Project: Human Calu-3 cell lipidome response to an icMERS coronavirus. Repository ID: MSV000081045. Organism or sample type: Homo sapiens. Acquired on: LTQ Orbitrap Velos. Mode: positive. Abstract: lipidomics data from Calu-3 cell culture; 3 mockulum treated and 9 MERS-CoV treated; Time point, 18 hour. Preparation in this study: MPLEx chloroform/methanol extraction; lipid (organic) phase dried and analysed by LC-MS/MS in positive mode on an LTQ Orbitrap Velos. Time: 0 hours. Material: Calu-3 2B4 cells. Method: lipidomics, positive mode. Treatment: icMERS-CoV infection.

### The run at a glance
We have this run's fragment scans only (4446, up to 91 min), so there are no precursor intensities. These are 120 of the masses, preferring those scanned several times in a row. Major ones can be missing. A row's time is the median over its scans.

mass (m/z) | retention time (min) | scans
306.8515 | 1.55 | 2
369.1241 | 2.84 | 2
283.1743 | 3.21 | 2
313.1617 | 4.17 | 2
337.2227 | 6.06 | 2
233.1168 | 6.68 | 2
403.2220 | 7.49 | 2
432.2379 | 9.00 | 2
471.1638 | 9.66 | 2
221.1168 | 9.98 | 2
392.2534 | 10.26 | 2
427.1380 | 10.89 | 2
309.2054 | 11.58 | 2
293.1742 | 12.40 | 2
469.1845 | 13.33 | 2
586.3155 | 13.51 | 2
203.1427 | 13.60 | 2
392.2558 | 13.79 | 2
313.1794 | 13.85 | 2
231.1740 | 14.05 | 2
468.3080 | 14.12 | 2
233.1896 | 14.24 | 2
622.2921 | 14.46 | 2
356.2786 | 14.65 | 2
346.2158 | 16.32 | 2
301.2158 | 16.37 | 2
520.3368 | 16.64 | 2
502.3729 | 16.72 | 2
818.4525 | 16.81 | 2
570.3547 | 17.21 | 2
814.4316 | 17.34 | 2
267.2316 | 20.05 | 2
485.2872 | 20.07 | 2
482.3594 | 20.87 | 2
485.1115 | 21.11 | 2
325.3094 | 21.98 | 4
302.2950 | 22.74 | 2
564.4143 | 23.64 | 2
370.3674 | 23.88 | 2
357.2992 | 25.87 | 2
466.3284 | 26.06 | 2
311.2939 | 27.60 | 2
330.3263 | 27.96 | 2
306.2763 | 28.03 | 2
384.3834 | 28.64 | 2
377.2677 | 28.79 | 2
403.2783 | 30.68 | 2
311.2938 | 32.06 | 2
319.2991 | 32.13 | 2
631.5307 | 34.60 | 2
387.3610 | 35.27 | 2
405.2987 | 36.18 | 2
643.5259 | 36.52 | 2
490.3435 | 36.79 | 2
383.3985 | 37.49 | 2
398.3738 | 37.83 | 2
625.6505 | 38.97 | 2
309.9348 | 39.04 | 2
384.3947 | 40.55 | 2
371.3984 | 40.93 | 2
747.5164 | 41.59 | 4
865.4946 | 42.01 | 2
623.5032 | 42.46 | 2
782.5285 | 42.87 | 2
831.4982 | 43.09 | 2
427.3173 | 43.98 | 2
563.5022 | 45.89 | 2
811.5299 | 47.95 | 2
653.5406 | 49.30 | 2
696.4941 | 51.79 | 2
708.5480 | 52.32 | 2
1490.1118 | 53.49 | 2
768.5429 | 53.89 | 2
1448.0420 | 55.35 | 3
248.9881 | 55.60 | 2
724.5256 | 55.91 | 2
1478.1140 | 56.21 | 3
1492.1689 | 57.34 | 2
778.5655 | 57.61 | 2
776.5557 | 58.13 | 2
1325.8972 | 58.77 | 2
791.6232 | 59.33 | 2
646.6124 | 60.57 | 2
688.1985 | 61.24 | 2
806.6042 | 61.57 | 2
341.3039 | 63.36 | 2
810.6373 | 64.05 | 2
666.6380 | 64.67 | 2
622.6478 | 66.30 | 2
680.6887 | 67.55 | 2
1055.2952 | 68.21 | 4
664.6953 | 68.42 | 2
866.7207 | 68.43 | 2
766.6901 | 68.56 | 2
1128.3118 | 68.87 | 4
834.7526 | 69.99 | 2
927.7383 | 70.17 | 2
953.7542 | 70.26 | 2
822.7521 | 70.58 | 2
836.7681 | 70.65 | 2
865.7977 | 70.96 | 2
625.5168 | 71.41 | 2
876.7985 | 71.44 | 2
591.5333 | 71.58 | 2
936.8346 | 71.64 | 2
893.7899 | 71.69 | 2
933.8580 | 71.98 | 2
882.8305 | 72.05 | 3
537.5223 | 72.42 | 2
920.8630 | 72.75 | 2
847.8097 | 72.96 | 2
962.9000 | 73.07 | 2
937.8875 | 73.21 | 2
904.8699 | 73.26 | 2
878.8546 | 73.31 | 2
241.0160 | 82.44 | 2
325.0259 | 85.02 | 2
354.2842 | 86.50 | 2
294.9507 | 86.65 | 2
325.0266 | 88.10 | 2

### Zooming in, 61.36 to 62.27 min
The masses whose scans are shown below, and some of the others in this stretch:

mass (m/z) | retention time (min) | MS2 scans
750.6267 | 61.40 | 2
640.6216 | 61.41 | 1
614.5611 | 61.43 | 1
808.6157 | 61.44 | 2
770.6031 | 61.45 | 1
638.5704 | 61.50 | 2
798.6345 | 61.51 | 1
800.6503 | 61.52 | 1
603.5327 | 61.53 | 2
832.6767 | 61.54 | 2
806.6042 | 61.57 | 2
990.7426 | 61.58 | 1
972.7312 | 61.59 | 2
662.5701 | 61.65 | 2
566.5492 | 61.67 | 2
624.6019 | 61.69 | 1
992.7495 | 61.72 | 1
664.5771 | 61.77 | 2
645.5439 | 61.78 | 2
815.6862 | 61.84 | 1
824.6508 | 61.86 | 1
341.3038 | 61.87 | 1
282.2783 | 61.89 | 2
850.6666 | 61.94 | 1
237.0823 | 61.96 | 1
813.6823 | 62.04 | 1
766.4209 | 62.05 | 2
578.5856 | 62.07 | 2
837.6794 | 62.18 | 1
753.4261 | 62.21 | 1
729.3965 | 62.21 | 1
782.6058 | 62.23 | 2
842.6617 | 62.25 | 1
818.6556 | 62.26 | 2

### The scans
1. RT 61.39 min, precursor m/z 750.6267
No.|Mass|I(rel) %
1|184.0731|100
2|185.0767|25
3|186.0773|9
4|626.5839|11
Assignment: Best ion formula, uncertain: C42H87NO7P+. The selected precursor is its M+2 isotope peak. Confidence 0.67.

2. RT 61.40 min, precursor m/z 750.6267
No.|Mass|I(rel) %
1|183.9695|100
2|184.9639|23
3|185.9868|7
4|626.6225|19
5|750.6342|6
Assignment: Best ion formula, uncertain: C42H87NO7P+. The selected precursor is its M+2 isotope peak.

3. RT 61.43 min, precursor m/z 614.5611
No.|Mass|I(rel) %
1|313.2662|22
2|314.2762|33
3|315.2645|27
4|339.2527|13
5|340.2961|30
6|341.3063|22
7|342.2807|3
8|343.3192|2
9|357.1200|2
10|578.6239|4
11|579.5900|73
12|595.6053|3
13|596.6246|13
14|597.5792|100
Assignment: Best ion formula, uncertain: C37H74NO5+. The selected precursor is its M+2 isotope peak.

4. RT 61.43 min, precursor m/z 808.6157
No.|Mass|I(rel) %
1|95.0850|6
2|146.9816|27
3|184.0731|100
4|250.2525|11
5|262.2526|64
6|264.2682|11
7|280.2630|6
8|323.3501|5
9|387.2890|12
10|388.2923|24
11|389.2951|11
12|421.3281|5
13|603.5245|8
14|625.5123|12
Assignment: Best ion formula, uncertain: C47H87NO7P+. This scan alone may not settle the call. Confidence 0.73.
Peak formulas, by exact mass:
95.0850 C7H11+
184.0731 C5H15NO4P+
250.2525 C17H32N+
262.2526 C18H32N+
264.2682 C18H34N+
280.2630 C18H34NO+
387.2890 C25H39O3+

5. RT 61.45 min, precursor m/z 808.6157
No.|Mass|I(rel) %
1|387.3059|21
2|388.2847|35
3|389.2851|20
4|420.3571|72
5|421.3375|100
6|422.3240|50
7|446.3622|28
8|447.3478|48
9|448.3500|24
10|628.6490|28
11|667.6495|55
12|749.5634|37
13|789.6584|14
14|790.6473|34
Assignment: Best ion formula, uncertain: C47H87NO7P+. This scan alone may not settle the call.

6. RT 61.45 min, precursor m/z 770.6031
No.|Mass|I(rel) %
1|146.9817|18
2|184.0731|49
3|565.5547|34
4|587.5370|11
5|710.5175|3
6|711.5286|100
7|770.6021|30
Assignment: Best ion formula, uncertain: C42H86NNaO7P+. Confidence 0.81. Likely class: Glycerophospholipids.
Peak formulas, by exact mass:
146.9817 C2H5NaO4P+
565.5547 C37H73O3+
711.5286 C39H77NaO7P+
770.6021 C42H86NNaO7P+ precursor

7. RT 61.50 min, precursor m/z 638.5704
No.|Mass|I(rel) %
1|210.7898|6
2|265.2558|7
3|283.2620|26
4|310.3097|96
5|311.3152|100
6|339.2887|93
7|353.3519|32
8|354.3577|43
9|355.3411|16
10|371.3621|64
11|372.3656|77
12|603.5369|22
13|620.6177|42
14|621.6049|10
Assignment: Best ion formula, uncertain: C39H76NO5+.

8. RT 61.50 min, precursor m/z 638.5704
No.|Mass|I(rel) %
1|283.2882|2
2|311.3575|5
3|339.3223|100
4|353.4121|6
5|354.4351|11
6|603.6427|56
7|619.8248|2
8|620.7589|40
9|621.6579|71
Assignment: Reads as inorganic or metal-containing ion. Confidence 0.80.

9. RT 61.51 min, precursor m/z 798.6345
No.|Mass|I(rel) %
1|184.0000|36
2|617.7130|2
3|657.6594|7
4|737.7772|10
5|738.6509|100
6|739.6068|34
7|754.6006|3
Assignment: Tentatively the lipid PC O-38:3 (C46H88NO7P, [M+H]+). This scan alone may not settle the call. Confidence 0.65.
Peak formulas, by exact mass:
184.0000 C3H7NO6P+

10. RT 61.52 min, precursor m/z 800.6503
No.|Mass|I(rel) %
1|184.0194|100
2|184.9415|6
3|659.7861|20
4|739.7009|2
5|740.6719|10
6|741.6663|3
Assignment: Best ion formula, uncertain: C46H91NO7P+. This scan alone may not settle the call. Some main peaks are unassigned, so the spectrum may be mixed.

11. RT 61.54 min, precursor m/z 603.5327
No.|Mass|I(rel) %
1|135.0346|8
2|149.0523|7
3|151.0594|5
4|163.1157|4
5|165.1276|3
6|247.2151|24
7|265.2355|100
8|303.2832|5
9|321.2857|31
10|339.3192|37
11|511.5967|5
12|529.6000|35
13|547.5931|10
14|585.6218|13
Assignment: Ion formula C39H71O4+; adduct and structure open. This scan alone may not settle the call.

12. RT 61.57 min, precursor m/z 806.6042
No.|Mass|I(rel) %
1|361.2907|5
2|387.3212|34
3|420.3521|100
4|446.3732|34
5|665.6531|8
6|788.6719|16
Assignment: Tentatively the lipid PE 42:4 (C47H86NO8P, [M+H-H2O]+). This scan alone may not settle the call. Confidence 0.66.
Peak formulas, by exact mass:
446.3732 C25H53NO3P+

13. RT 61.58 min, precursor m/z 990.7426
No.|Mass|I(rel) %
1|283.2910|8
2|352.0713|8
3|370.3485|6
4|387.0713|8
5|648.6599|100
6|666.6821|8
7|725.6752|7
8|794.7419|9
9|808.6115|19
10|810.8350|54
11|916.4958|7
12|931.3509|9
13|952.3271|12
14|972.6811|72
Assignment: Best ion formula, uncertain: C54H104NO14+. Another ion of the same compound would help confirm this.

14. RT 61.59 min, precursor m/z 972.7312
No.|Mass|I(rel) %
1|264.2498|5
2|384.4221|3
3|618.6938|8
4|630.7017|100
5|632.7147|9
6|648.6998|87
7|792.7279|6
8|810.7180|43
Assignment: C54H102NO13+; most likely C54H101NO13 as [M+H]+. No structure assigned. Confidence 0.91. Likely class: Sphingolipids. This scan alone may not settle the call.
Peak formulas, by exact mass:
648.6998 C44H90NO+
810.7180 C49H96NO7+

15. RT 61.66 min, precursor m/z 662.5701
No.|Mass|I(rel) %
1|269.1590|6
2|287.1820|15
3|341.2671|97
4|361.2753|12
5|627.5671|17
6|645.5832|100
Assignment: Best ion formula, uncertain: C41H76NO5+. This scan alone may not settle the call.

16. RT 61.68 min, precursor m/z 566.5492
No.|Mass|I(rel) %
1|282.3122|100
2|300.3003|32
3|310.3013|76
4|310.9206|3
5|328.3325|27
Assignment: Ion formula C36H72NO3+; adduct and structure open. This scan alone may not settle the call. Some main peaks are unassigned, so the spectrum may be mixed.

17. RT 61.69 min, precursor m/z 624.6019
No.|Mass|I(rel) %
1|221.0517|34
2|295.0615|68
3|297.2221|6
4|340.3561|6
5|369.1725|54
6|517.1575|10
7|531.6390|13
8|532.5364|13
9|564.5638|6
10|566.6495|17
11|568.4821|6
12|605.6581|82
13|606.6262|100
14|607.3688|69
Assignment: Reads as siloxane background ion. This scan alone may not settle the call. Confidence 0.93.

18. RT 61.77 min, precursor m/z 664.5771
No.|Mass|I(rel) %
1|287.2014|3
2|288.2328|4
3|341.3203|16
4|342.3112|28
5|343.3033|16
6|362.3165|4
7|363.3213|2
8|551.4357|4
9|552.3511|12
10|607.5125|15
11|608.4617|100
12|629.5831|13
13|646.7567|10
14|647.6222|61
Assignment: Best ion formula, uncertain: C41H76NO5+. The selected precursor is its M+2 isotope peak.

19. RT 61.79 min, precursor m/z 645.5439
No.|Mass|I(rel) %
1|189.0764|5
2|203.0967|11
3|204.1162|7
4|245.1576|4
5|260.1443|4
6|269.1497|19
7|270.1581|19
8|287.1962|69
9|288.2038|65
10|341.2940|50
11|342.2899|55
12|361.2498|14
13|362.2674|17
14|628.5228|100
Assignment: Best ion formula, uncertain: C41H73O5+. This scan alone may not settle the call. Some main peaks are unassigned, so the spectrum may be mixed.

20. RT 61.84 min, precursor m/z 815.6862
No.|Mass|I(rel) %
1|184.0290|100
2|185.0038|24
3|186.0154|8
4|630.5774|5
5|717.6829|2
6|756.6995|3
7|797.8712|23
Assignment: Tentatively the lipid SM 42:2;O2 (C47H93N2O6P, [M+H]+). The selected precursor is its M+2 isotope peak. Confidence 0.55.

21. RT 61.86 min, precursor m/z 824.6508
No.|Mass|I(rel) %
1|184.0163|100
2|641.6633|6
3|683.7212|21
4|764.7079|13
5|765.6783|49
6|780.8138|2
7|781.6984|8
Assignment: Best ion formula, uncertain: C48H91NO7P+. This scan alone may not settle the call. Confidence 0.70.
Peak formulas, by exact mass:
184.0163 C7H7NO3P+

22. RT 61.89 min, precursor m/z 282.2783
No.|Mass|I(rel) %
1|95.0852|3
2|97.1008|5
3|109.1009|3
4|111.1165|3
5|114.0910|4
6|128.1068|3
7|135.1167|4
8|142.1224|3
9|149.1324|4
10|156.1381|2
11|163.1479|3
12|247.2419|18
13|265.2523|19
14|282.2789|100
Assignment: Tentatively the lipid FA 18:1 amide (C18H35NO, [M+H]+). Confidence 0.61.
Peak formulas, by exact mass:
95.0852 C7H11+
97.1008 C7H13+
109.1009 C8H13+
111.1165 C8H15+
114.0910 C6H12NO+
128.1068 C7H14NO+
135.1167 C10H15+
142.1224 C8H16NO+
149.1324 C11H17+
156.1381 C9H18NO+
247.2419 C18H31+
265.2523 C18H33O+
282.2789 C18H36NO+ precursor

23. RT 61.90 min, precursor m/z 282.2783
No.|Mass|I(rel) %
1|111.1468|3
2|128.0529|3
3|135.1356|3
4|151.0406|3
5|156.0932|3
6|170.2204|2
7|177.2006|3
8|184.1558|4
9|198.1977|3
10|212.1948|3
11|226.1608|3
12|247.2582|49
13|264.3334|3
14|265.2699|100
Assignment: Best ion formula, uncertain: C18H36NO+. Some main peaks are unassigned, so the spectrum may be mixed.

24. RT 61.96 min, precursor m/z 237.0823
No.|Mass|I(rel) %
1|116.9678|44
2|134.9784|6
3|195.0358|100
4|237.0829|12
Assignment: Reads as inorganic or metal-containing ion. Confidence 0.93.

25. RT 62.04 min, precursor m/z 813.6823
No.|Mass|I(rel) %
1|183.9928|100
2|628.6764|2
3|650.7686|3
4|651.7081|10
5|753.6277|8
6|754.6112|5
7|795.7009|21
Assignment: Best ion formula, uncertain: C47H94N2O6P+. This scan alone may not settle the call.

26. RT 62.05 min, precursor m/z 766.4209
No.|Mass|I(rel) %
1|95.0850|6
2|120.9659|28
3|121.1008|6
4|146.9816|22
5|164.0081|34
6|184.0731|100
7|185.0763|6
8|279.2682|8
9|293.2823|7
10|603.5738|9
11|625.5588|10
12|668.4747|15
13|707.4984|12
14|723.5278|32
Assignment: Low-mass fragments fit 121.1008 C9H13+, 95.0850 C7H11+.

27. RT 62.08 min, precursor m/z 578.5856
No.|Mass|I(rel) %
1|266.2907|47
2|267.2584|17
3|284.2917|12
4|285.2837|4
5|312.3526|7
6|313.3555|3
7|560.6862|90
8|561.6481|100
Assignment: Ion formula C38H76NO2+; adduct and structure open. This scan alone may not settle the call. Some main peaks are unassigned, so the spectrum may be mixed.

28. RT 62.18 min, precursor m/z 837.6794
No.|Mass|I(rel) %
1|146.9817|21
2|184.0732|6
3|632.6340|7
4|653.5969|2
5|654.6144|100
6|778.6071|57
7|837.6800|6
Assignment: Likely the lipid SM 42:1;O2 (C47H95N2O6P, [M+Na]+). Confidence 0.83.
Peak formulas, by exact mass:
146.9817 C2H5NaO4P+
632.6340 C42H82NO2+
778.6071 C44H86NNaO6P+
837.6800 C47H95N2NaO6P+ precursor

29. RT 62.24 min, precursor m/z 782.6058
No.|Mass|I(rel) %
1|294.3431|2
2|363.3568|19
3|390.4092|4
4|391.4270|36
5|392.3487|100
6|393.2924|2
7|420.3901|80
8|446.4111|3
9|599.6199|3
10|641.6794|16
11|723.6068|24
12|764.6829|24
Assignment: Ion formula C45H85NO7P+; adduct and structure open. This scan alone may not settle the call.

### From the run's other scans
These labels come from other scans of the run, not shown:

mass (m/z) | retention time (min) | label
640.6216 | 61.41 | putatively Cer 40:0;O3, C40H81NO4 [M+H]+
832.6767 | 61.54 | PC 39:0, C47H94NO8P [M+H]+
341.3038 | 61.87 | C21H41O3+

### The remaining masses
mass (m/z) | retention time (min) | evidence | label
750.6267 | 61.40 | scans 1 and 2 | perhaps an isotope peak of C42H87NO7P+
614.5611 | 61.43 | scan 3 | perhaps an isotope peak of C37H74NO5+
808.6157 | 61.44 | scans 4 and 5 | tentatively C47H87NO7P+
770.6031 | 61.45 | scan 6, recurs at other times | tentatively C42H86NNaO7P+ (perhaps background, or a peak's tail)
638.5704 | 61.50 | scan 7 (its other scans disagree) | tentatively C39H76NO5+
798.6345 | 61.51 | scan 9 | tentatively PC O-38:3, C46H88NO7P [M+H]+
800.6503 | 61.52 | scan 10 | tentatively C46H91NO7P+ (the spectrum may be mixed)
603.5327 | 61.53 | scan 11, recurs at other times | probably C39H71O4+ (perhaps background, or a peak's tail)
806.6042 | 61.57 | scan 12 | tentatively PE 42:4, C47H86NO8P [M+H-H2O]+
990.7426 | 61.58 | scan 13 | tentatively C54H104NO14+
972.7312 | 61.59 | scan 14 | probably C54H101NO13 [M+H]+
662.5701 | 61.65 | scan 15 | tentatively C41H76NO5+
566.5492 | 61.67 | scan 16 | probably C36H72NO3+ (the spectrum may be mixed)
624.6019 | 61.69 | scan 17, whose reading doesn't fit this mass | unknown
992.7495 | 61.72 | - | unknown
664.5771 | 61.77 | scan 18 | perhaps an isotope peak of C41H76NO5+
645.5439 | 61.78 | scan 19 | tentatively C41H73O5+ (the spectrum may be mixed)
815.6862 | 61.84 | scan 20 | perhaps an isotope peak of C47H94N2O6P+
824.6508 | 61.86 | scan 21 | tentatively C48H91NO7P+
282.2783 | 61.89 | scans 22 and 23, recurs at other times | tentatively FA 18:1 amide, C18H35NO [M+H]+, usually a lab contaminant (perhaps background, or a peak's tail)
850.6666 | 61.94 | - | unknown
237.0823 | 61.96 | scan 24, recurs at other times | probably an inorganic or metal-containing ion (perhaps background, or a peak's tail)
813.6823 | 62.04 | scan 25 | tentatively C47H94N2O6P+
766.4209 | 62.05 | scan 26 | unknown
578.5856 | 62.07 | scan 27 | probably C38H76NO2+ (the spectrum may be mixed)
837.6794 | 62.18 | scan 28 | likely SM 42:1;O2, C47H95N2O6P [M+Na]+
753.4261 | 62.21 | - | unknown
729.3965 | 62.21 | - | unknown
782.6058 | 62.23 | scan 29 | probably C45H85NO7P+
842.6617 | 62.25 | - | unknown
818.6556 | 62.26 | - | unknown